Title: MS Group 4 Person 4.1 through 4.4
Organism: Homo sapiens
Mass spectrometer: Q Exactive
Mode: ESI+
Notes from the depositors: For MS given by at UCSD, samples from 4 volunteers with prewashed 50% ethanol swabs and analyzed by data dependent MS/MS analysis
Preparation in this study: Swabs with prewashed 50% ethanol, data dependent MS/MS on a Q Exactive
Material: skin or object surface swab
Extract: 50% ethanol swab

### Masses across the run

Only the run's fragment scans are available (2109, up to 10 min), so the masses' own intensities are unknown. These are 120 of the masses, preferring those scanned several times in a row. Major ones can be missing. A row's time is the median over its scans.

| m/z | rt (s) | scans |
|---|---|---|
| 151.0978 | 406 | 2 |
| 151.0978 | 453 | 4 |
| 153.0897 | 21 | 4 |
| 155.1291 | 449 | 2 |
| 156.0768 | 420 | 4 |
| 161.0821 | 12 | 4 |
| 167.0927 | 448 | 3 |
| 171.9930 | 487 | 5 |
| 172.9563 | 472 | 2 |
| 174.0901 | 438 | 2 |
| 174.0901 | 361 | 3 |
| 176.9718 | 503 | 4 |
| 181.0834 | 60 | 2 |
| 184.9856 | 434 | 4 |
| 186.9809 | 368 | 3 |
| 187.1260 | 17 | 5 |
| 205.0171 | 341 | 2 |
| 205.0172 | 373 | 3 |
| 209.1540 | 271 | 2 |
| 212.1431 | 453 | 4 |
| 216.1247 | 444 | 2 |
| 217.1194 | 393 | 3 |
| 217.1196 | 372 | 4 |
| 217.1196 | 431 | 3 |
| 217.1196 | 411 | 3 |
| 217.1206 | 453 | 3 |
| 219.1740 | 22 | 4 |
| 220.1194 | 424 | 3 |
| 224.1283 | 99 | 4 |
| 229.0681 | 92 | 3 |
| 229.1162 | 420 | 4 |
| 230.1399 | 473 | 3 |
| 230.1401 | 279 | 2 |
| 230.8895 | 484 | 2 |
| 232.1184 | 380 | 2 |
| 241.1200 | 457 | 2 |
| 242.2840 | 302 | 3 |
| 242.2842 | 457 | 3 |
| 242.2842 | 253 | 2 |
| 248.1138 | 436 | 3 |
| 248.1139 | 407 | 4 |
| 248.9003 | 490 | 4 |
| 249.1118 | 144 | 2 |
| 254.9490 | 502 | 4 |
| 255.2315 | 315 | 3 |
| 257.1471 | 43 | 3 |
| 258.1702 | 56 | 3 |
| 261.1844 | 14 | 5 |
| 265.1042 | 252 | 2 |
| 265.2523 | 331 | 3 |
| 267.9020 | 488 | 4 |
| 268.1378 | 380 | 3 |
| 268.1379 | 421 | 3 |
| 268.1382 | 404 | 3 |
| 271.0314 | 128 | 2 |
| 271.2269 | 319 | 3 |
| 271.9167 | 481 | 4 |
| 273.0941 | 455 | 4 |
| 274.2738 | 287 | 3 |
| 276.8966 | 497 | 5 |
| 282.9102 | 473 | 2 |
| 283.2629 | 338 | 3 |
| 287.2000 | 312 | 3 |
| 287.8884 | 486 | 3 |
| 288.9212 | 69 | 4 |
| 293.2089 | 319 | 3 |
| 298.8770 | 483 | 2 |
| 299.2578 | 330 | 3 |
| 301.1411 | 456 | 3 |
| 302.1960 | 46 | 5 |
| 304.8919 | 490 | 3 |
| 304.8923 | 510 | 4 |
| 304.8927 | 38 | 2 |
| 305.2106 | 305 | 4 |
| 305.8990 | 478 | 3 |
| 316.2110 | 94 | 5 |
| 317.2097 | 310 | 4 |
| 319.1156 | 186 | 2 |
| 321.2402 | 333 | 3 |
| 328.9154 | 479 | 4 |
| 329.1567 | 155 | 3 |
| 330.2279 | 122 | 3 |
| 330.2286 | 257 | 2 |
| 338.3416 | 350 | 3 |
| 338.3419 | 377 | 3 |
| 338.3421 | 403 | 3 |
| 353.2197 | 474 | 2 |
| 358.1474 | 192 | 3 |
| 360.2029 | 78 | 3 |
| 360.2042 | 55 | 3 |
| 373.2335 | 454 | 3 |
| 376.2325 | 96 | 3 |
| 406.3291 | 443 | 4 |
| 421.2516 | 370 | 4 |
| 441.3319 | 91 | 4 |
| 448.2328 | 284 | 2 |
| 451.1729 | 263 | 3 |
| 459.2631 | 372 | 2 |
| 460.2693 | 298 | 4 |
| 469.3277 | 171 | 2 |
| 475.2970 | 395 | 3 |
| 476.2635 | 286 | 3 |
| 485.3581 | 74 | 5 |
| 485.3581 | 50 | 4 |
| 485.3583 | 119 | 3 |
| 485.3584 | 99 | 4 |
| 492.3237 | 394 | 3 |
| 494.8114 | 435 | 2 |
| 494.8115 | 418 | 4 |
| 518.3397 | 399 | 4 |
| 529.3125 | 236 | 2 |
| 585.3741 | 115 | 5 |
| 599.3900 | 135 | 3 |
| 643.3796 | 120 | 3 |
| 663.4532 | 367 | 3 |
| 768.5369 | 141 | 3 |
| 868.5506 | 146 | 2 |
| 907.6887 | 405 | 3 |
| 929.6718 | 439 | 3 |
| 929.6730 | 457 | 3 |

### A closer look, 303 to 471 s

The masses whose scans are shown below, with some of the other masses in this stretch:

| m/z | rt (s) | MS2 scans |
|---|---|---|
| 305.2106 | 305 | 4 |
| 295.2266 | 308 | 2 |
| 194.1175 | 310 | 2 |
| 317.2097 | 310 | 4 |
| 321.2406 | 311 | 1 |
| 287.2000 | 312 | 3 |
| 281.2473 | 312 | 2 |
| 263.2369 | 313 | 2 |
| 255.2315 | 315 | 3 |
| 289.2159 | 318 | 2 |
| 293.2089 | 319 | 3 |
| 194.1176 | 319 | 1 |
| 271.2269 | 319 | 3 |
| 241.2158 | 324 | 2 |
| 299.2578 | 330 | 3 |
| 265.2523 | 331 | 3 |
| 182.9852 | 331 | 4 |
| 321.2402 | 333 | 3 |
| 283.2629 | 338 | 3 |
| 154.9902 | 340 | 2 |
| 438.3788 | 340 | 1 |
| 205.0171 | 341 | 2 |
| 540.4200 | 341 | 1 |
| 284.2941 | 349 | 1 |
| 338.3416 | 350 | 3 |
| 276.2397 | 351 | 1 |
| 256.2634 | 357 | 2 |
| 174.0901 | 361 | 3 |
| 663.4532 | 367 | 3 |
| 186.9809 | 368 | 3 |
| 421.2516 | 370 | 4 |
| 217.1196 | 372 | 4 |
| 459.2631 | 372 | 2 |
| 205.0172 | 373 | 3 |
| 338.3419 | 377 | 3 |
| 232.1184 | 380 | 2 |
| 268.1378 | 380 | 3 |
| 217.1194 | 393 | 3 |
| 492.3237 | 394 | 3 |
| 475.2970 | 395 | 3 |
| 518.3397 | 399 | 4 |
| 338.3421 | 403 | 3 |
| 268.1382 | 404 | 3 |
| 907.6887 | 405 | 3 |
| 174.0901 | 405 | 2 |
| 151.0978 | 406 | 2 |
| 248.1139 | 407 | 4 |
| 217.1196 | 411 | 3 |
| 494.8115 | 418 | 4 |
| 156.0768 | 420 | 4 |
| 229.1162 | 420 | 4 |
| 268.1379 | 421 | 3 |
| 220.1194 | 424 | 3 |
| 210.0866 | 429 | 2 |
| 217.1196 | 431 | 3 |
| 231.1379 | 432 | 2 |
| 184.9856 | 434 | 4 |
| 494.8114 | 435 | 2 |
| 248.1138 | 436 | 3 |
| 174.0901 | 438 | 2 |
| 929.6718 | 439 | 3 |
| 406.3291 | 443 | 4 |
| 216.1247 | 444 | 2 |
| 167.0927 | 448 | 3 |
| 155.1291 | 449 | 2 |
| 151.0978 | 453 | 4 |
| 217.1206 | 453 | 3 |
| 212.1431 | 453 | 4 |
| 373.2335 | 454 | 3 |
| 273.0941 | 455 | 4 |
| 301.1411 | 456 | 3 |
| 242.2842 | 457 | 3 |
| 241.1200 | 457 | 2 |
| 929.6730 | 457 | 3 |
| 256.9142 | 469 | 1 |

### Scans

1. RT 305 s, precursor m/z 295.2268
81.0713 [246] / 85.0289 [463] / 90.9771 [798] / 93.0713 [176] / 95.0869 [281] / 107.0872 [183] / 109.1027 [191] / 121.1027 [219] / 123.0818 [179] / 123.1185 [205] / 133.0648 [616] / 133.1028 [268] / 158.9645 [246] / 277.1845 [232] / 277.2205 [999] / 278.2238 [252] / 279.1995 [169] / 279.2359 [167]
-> By mass alone: 85.0289 C4H5O2+. Formula: undetermined. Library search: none.

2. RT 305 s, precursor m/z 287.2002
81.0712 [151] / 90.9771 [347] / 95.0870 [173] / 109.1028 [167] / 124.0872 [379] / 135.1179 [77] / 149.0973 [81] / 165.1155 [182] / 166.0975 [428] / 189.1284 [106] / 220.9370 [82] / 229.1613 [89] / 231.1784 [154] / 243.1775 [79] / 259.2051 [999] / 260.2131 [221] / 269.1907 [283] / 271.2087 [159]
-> Losses from the precursor: H2O to 269.1907, CO to 259.2051. By mass alone: 124.0872 C6H10N3+. Formula: undetermined. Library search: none.

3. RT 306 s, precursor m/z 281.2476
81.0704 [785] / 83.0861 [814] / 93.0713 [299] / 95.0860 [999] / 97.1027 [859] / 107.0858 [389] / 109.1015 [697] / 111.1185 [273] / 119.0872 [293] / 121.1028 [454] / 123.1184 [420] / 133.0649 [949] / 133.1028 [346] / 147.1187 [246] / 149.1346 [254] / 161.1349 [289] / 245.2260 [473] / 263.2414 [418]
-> Composition C18H33O2+; not identified further. A better scan would help confirm this.

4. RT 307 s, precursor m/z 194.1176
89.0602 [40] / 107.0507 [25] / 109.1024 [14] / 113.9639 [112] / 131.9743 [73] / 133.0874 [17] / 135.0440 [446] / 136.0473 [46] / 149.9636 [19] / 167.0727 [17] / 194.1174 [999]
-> Composition C11H16NO2+; not identified further. A better scan would help confirm this. Estimated probability 0.98.
Annotated peaks: 194.1174: C11H16NO2+ precursor; 135.0440: C8H7O2+ loss of C3H9N

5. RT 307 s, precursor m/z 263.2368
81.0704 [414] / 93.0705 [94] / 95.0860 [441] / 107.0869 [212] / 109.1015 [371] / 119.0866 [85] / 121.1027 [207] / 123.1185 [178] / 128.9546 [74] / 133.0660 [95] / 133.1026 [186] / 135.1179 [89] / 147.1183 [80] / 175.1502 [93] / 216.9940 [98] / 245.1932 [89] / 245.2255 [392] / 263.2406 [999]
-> By mass alone: 109.1015 C8H13+, 95.0860 C7H11+, 93.0705 C7H9+, 81.0704 C6H9+. Formula: undetermined. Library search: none.

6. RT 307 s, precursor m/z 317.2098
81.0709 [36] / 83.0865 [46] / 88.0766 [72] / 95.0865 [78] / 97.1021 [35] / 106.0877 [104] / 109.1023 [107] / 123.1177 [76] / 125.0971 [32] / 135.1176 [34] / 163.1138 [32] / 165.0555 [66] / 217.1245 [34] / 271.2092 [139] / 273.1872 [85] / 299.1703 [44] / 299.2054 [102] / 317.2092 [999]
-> By mass alone: 135.1176 C10H15+, 123.1177 C9H15+. Formula: undetermined. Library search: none.

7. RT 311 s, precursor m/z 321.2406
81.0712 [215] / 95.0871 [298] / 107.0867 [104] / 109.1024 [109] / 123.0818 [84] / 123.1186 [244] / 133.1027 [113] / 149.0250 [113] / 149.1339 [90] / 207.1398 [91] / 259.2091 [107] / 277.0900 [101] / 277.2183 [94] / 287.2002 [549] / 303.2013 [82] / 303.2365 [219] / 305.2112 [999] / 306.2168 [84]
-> Formula: undetermined. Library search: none.

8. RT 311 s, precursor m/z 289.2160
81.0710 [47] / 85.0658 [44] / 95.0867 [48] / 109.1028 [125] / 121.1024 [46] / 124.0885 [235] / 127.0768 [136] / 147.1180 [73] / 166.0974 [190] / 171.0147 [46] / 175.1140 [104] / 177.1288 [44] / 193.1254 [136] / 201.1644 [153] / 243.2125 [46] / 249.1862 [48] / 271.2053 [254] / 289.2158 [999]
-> Ion formula probably C19H29O2+.

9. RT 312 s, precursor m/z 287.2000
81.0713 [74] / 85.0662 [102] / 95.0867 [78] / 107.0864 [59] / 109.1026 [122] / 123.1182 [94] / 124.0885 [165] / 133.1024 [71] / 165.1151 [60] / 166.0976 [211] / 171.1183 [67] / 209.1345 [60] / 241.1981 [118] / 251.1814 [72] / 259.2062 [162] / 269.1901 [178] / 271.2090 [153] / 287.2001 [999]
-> Composition C19H27O2+; not identified further. Another ion of the same compound would help confirm this.

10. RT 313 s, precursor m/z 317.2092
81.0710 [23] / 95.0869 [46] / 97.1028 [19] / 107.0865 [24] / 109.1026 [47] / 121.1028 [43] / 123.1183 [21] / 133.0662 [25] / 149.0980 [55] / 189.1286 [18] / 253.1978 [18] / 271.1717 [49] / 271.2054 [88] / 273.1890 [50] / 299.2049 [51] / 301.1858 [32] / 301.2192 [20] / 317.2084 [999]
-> Ion C18H30NaO3+, likely [M+Na]+ of C18H30O3; structure open.

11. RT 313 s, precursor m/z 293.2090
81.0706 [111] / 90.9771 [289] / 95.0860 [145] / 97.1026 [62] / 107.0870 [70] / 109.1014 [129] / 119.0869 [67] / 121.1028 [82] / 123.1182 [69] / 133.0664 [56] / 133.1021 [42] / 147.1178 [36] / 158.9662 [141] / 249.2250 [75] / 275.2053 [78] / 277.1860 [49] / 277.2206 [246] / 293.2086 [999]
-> Ion formula probably C16H30NaO3+. Another ion of the same compound would help confirm this.

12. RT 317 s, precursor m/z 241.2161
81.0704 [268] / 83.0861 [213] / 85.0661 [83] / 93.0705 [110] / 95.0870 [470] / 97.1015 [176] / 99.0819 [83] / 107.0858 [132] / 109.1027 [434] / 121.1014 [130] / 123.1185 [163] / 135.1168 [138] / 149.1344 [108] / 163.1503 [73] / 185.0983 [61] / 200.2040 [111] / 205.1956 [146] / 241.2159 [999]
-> Composition C15H29O2+; not identified further. A better scan would help confirm this.

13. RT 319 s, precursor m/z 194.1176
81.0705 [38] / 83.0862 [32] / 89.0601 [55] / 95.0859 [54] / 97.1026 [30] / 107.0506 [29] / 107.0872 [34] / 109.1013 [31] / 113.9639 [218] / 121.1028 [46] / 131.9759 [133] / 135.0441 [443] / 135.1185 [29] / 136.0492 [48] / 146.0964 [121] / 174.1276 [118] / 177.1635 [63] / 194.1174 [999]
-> Ion C11H16NO2+, likely [M+H]+ of C11H15NO2; structure open. A better scan would help confirm this. Estimated probability 0.80.
Annotated peaks: 194.1174: C11H16NO2+ precursor; 146.0964: C10H12N+ loss of CH4O2; 135.0441: C8H7O2+ loss of C3H9N; 109.1013: C8H13+ loss of C3H3NO2; 95.0859: C7H11+ loss of C4H5NO2; 83.0862: C6H11+; 81.0705: C6H9+

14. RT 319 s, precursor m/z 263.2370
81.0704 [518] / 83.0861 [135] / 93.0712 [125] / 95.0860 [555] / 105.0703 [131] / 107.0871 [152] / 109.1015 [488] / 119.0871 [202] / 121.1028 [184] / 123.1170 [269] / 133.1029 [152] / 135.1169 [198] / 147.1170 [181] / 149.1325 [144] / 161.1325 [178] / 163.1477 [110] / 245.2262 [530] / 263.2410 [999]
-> Losses from the precursor: H2O to 245.2262. Ranked ion formulas (unconfirmed): C18H31O+ 0.97. Under C18H31O+: fragment formulas: 245.2262 C18H29+, 163.1477 C12H19+, 161.1325 C12H17+, 149.1325 C11H17+, 147.1170 C11H15+, 135.1169 C10H15+, 123.1170 C9H15+, 109.1015 C8H13+, 105.0703 C8H9+, 95.0860 C7H11+, 83.0861 C6H11+, 81.0704 C6H9+. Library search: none.

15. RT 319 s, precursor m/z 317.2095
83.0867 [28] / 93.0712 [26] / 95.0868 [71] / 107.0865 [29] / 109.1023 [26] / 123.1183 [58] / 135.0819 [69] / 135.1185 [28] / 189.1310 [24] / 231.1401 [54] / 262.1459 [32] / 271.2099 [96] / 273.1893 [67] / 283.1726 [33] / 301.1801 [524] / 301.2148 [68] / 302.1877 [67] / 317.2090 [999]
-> Ion formula probably C18H30NaO3+. A better scan would help confirm this.

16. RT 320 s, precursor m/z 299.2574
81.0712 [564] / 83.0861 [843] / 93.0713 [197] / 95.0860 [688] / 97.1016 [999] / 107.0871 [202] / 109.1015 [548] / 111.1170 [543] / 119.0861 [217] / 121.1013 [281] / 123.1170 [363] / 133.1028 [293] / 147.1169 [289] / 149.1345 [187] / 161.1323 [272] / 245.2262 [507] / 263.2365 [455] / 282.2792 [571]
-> Ion C18H35O3+, likely [M+H]+ of C18H34O3; structure open. Estimated probability 0.79.
Annotated peaks: 263.2365: C18H31O+ loss of 2 H2O; 245.2262: C18H29+ loss of 3 H2O; 161.1323: C12H17+; 147.1169: C11H15+; 123.1170: C9H15+; 121.1013: C9H13+; 119.0861: C9H11+; 111.1170: C8H15+; 109.1015: C8H13+; 97.1016: C7H13+; 95.0860: C7H11+; 83.0861: C6H11+
Possible structures for C18H34O3 [M+H]+ (probability): FA 18:1+1O, CCCCCCCCC1OC1CCCCCCCC(=O)O, p=0.30; 10-Oxooctadecanoic acid, CCCCCCCCC(=O)CCCCCCCCC(=O)O, p=0.05; 12-Oxooctadecanoic acid, CCCCCCC(=O)CCCCCCCCCCC(=O)O, p=0.04; something else, p=0.61

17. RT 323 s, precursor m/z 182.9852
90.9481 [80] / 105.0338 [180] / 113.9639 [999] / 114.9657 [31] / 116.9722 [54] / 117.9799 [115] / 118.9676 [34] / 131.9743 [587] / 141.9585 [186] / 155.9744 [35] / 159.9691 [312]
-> Likely inorganic or metal-containing ion. Estimated probability 0.80.

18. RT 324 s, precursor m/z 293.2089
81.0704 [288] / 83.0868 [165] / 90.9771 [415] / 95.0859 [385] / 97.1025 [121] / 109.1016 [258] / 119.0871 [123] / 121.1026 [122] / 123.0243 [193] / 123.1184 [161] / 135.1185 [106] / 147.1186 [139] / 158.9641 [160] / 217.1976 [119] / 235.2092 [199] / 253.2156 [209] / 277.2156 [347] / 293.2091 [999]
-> Composition C16H30NaO3+; not identified further. Another ion of the same compound would help confirm this.

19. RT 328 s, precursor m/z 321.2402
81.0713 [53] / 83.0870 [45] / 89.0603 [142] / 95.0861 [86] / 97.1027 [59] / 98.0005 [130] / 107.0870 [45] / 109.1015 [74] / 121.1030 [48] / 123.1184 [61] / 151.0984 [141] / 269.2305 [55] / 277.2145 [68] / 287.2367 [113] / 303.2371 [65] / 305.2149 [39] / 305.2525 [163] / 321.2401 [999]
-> Appears at about the same time as scan 16, and together they fit one molecule, C18H34O3, as [M+H]+ there and [M+Na]+ here. The ion is then C18H34NaO3+.

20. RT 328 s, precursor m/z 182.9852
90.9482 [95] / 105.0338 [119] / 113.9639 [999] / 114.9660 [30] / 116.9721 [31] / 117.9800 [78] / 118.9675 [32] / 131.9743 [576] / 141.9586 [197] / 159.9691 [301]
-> Likely inorganic or metal-containing ion. Estimated probability 0.80.

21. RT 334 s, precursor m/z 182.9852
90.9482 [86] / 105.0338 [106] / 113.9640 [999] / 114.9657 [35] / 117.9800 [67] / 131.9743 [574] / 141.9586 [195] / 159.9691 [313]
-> Likely inorganic or metal-containing ion. Estimated probability 0.80.

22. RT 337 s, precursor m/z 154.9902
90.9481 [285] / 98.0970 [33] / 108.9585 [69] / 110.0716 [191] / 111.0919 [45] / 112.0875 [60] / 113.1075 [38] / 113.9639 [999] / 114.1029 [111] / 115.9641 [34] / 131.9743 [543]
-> Probably not a sample metabolite as such: iron adduct ion, FeC4H7N2O+. Estimated probability 0.95.

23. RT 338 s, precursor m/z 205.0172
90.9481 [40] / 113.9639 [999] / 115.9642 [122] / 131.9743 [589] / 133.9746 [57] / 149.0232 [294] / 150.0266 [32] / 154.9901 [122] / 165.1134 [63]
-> Probably not a sample metabolite as such: iron adduct ion, FeC7H9N4+. Estimated probability 0.77.

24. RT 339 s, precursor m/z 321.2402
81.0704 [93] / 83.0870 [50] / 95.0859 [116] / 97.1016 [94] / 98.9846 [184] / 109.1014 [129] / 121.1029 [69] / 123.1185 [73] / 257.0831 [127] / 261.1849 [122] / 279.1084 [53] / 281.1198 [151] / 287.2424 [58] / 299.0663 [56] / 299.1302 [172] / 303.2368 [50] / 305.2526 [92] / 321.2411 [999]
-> This mass peaks at the same time as that of scan 16, and the two masses fit one molecule, C18H34O3, as [M+H]+ there and [M+Na]+ here. The ion is then C18H34NaO3+.

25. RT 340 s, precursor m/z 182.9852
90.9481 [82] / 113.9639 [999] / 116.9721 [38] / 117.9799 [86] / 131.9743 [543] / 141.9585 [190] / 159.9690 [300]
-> Likely inorganic or metal-containing ion. Estimated probability 0.80.

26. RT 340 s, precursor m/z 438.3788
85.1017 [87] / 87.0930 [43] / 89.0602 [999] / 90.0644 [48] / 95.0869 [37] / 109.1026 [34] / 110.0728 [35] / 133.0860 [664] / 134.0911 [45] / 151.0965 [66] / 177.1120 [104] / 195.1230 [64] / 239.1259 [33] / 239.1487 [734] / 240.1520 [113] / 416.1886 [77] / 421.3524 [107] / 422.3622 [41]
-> Ion C23H52NO6+, likely [M+NH4]+ of C23H48O6; structure open. Estimated probability 0.88. Class: Organooxygen compounds.
Annotated peaks: 421.3524: C23H49O6+ loss of NH3; 239.1487: C10H23O6+; 195.1230: C8H19O5+; 151.0965: C6H15O4+; 85.1017: C6H13+
Possible structures for C23H48O6 [M+NH4]+ (probability): 2-[2-[2-[2-(2-tridecoxyethoxy)ethoxy]ethoxy]ethoxy]ethanol, CCCCCCCCCCCCCOCCOCCOCCOCCOCCO, p=0.13; CCCCCCCCCCCC(C)OCCOCCOCCOCCOCCO (in silico), p=0.08; CCCCCCCC(CCCCC)OCCOCCOCCOCCOCCO, p=0.03; something else, p=0.76

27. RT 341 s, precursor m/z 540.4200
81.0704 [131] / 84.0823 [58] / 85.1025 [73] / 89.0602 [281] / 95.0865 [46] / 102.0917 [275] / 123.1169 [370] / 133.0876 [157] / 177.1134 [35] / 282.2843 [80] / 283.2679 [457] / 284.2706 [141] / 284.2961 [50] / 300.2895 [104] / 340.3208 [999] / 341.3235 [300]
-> By mass alone: 123.1169 C9H15+, 102.0917 C5H12NO+, 89.0602 C4H9O2+, 81.0704 C6H9+. Formula: undetermined. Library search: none.

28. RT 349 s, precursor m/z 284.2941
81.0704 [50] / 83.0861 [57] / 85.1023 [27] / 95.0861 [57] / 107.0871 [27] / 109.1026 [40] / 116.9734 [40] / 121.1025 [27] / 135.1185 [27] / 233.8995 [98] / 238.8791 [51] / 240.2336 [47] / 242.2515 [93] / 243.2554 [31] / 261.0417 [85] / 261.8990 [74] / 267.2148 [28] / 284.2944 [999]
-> Ion C18H38NO+, likely [M+H]+ of C18H37NO; structure open.

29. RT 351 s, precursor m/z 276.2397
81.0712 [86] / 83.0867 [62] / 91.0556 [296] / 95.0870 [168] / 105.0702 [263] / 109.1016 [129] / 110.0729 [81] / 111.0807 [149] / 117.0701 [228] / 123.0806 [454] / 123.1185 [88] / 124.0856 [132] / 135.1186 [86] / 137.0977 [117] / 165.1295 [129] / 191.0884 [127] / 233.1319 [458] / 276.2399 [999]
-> By mass alone: 109.1016 C8H13+. Formula: undetermined. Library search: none.

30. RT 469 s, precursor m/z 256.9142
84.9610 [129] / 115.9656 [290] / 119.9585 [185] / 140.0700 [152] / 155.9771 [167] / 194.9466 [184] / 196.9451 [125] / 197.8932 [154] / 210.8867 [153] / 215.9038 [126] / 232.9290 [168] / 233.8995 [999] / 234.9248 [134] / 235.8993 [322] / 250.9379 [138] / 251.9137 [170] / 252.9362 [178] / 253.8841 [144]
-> Likely inorganic or metal-containing ion. Estimated probability 0.80.

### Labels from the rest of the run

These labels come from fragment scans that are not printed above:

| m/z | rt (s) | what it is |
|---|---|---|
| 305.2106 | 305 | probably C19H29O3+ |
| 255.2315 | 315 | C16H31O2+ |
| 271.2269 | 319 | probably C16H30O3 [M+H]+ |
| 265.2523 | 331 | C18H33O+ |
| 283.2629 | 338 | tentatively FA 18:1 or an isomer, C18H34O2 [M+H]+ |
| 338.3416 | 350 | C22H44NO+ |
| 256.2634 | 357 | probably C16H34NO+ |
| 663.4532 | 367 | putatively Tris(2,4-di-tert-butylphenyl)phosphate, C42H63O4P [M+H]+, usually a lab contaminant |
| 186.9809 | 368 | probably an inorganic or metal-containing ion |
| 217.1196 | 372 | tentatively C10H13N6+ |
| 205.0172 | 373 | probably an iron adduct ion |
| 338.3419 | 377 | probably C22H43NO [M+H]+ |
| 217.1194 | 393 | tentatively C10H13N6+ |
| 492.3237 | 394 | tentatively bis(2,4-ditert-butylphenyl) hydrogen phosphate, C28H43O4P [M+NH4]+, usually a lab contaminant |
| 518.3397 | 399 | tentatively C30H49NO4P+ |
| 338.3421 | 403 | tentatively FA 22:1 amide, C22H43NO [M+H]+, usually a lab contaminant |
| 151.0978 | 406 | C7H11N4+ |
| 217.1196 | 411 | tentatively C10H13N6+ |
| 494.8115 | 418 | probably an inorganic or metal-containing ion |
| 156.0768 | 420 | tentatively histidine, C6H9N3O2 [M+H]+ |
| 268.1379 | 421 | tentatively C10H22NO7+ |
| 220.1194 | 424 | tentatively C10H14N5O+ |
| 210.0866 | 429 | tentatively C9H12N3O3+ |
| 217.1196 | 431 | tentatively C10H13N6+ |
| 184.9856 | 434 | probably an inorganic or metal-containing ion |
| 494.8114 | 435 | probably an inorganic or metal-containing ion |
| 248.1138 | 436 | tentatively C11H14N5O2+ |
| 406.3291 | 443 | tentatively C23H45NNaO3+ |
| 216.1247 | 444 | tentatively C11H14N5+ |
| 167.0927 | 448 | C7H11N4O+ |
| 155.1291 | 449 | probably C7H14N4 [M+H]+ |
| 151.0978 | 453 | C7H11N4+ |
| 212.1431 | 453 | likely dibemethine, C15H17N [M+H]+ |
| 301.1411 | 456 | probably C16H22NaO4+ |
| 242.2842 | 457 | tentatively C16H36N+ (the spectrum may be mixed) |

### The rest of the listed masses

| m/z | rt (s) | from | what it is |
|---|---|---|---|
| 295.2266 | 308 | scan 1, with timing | probably [M+H]+ of the molecule that gives 317.2097 (C18H30O3) |
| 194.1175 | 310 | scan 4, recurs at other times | probably C11H16NO2+ (perhaps background, or a peak's tail) |
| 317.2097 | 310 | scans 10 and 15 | probably C18H30O3 [M+Na]+ |
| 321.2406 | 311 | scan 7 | no label |
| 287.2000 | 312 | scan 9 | probably C19H27O2+ |
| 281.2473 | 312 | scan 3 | probably C18H33O2+ |
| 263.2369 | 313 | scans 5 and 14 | no label |
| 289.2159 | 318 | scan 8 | tentatively C19H29O2+ |
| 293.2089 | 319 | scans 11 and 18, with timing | probably [M+Na]+ of the molecule that gives 271.2269 (C16H30O3) |
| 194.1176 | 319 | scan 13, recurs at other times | probably C11H15NO2 [M+H]+ (perhaps background, or a peak's tail) |
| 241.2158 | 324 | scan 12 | probably C15H29O2+ |
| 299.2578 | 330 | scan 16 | probably C18H34O3 [M+H]+ |
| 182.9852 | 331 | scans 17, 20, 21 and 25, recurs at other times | probably an inorganic or metal-containing ion (perhaps background, or a peak's tail) |
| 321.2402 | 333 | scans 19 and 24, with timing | probably [M+Na]+ of the molecule that gives 299.2578 (C18H34O3) |
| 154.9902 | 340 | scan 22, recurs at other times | probably an iron adduct ion (perhaps background, or a peak's tail) |
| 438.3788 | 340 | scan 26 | probably C23H48O6 [M+NH4]+, in a PEG-type series, so probably a contaminant |
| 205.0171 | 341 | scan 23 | probably an iron adduct ion |
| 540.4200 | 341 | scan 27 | no label |
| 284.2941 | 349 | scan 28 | probably C18H37NO [M+H]+ |
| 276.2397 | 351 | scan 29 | no label |
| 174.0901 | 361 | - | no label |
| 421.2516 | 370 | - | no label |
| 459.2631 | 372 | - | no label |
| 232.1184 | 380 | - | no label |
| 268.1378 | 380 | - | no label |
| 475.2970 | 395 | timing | probably [M+H]+ of the molecule that gives 492.3237 (C28H43O4P), usually a lab contaminant |
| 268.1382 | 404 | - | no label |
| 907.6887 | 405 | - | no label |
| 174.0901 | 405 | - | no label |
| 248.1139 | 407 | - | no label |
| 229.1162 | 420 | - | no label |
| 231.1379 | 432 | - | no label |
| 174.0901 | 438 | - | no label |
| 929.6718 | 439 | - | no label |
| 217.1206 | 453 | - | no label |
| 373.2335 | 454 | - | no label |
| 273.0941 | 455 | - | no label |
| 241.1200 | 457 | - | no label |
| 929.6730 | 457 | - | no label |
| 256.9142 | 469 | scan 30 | probably an inorganic or metal-containing ion |

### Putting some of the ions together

- At 310 s, 2 masses probably come from one molecule, C18H30O3: 317.2097 [M+Na]+ and 295.2266 [M+H]+.
- At 319 s, 2 masses probably come from one molecule, C16H30O3: 271.2269 [M+H]+ and 293.2089 [M+Na]+.
- At 330 s, 2 masses probably come from one molecule, C18H34O3: 299.2578 [M+H]+ and 321.2402 [M+Na]+.
- At 394 s, 2 masses probably come from one molecule, tentatively bis(2,4-ditert-butylphenyl) hydrogen phosphate (C28H43O4P), usually a lab contaminant: 492.3237 [M+NH4]+ and 475.2970 [M+H]+.